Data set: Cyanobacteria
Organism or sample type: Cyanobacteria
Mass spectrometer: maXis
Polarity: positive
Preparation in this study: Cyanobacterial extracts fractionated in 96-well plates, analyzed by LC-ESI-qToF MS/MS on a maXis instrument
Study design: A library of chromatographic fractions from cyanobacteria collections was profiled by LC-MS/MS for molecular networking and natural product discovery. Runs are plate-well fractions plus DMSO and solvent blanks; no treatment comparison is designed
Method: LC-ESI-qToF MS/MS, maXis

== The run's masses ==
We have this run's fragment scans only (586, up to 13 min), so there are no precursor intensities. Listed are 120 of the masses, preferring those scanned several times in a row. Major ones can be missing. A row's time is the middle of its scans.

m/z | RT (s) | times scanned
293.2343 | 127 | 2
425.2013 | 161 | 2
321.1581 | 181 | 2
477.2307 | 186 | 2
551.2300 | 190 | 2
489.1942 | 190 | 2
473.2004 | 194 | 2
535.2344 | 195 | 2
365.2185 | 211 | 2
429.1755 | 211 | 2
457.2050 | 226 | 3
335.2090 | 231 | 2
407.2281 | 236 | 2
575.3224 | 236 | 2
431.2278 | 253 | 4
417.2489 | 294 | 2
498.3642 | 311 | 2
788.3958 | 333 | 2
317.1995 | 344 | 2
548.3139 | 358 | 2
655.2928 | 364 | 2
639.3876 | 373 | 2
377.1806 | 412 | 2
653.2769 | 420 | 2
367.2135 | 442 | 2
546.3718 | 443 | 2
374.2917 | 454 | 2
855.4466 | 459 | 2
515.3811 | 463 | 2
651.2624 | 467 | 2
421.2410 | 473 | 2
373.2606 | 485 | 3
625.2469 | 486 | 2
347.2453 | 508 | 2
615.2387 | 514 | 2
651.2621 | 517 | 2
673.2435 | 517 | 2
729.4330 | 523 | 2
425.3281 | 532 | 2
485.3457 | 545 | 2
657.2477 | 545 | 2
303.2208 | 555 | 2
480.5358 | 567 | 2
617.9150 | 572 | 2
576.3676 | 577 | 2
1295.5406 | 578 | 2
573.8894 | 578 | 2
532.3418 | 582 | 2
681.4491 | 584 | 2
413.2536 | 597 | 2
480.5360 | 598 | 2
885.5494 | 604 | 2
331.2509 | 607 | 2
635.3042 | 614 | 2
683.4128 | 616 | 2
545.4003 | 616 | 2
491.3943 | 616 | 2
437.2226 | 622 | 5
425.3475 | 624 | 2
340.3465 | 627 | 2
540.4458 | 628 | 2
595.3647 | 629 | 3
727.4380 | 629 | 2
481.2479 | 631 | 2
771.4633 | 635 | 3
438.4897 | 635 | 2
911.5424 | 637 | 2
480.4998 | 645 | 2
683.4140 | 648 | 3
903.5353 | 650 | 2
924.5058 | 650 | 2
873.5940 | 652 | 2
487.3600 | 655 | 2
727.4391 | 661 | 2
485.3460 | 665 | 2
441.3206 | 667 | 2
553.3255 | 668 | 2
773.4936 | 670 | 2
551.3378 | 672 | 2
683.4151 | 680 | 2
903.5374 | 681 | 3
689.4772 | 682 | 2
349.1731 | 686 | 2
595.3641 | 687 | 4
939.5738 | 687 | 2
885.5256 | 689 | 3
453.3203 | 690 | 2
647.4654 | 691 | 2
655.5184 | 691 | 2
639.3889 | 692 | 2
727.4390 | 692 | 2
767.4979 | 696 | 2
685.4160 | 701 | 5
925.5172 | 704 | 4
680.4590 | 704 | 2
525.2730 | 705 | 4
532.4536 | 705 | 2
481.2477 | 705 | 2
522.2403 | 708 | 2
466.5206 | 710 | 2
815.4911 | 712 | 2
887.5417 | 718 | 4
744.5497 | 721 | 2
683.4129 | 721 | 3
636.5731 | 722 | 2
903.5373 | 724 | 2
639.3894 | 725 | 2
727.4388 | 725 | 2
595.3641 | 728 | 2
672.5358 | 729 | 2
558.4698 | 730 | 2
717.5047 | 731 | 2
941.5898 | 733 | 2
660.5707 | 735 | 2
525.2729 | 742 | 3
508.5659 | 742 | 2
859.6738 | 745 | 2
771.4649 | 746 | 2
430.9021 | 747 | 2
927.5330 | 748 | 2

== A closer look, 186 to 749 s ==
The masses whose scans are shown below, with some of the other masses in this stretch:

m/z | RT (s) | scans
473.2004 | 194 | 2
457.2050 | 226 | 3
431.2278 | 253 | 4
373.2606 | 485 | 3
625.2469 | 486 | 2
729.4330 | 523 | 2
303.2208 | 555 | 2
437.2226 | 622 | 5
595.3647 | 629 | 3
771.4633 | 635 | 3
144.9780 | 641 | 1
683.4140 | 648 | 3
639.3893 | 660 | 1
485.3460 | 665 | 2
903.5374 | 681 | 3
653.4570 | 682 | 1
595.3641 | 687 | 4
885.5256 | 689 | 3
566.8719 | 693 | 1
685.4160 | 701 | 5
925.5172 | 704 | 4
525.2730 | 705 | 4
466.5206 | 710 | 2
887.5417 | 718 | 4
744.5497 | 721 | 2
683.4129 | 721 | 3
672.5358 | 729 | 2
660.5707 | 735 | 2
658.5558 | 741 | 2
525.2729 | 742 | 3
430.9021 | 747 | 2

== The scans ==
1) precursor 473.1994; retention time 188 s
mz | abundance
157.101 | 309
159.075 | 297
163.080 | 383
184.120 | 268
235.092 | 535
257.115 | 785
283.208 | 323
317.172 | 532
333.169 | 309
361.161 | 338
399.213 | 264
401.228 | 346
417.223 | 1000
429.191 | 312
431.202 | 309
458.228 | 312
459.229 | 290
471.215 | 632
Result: Best ion formula, uncertain: C20H34NaO11+. The call may need more than this one scan.

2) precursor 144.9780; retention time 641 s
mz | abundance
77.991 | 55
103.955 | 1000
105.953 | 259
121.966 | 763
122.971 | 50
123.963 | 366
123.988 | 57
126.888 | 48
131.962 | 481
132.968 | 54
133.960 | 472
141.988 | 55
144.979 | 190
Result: Reads as inorganic or metal-containing ion.

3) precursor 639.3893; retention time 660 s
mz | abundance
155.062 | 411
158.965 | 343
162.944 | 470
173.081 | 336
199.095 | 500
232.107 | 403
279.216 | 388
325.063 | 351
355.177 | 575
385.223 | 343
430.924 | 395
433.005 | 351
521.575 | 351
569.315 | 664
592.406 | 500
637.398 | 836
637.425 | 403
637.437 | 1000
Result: Best ion formula, uncertain: C36H56NaO8+. This scan alone may not settle the call.

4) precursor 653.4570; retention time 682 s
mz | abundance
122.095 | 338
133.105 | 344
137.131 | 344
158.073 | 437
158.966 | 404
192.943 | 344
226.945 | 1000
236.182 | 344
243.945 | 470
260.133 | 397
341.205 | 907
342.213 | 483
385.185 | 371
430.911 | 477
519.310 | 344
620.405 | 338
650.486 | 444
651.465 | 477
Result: Best ion formula, uncertain: C39H66KO5+. Another ion of the same compound would help confirm this. Much of the strong signal is not assigned to this ion.

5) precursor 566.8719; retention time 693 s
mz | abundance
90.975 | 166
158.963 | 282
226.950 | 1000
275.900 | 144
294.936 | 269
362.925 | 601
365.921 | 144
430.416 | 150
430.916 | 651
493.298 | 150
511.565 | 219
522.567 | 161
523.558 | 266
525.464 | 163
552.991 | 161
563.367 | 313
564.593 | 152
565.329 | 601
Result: Reads as inorganic or metal-containing ion. This scan alone may not settle the call.

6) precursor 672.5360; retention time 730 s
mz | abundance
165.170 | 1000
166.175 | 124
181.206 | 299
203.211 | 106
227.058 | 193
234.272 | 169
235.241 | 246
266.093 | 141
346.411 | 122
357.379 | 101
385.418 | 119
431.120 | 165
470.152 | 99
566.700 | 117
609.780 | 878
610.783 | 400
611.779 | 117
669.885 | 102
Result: Best ion formula, uncertain: C38H75NO6P+. Another ion of the same compound would help confirm this. Much of the strong signal is not assigned to this ion.

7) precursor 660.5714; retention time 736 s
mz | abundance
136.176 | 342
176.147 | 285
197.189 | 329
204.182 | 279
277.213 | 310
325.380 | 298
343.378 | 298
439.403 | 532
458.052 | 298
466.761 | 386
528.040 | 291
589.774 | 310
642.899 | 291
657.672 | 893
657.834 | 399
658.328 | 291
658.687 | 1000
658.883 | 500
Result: Best ion formula, uncertain: C40H79KNO3+. Another ion of the same compound would help confirm this.

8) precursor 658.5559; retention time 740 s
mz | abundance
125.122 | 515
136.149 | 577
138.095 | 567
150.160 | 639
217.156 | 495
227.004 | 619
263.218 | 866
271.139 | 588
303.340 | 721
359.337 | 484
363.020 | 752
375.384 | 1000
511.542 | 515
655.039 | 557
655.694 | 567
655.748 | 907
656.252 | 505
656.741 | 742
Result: Best ion formula, uncertain: C38H74NO7+. What was isolated is the M+2 isotope of that ion.

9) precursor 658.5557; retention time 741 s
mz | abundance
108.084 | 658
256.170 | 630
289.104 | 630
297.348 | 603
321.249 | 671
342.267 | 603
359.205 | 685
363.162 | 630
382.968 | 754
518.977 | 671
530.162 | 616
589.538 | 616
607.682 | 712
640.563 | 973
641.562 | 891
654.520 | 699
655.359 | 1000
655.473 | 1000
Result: Best ion formula, uncertain: C38H74NO7+. What was isolated is the M+2 isotope of that ion.

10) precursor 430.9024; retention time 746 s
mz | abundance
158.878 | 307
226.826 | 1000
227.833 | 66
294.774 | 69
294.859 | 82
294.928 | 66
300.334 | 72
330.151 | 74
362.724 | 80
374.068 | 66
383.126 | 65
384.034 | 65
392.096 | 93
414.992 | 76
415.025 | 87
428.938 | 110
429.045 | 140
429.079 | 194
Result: Reads as inorganic or metal-containing ion. This scan alone may not settle the call.

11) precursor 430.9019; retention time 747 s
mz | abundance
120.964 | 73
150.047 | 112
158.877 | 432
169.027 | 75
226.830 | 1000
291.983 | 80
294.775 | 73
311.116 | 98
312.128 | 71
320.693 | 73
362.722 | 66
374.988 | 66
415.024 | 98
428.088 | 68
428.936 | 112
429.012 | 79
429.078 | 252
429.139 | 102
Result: Reads as inorganic or metal-containing ion. This scan alone may not settle the call.

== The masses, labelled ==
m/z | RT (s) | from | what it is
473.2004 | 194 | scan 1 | tentatively C20H34NaO11+
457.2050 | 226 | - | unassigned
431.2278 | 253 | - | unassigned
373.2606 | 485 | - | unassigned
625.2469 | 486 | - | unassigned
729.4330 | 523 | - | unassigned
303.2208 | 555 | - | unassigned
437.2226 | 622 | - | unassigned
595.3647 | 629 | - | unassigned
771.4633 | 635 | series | probably a PEG-type polymer or detergent, one of a series 44.026 Da apart in neutral mass
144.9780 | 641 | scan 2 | probably an inorganic or metal-containing ion
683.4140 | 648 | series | probably a PEG-type polymer or detergent, one of a series 44.026 Da apart in neutral mass
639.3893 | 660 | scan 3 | tentatively C36H56NaO8+, in a PEG-type series, so probably a contaminant
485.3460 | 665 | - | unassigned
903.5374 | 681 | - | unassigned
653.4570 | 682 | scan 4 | tentatively C39H66KO5+ (the spectrum may be mixed)
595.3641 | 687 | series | probably a PEG-type polymer or detergent, one of a series 44.026 Da apart in neutral mass
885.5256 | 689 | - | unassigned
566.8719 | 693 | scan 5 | probably an inorganic or metal-containing ion
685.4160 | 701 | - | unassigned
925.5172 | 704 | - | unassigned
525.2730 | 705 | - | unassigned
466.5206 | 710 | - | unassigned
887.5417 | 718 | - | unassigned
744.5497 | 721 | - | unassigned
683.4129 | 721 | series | probably a PEG-type polymer or detergent, one of a series 44.026 Da apart in neutral mass
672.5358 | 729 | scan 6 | tentatively C38H75NO6P+ (the spectrum may be mixed)
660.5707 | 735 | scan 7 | tentatively C40H79KNO3+
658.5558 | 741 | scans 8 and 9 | perhaps an isotope peak of C38H74NO7+
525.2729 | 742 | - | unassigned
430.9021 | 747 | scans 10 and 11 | probably an inorganic or metal-containing ion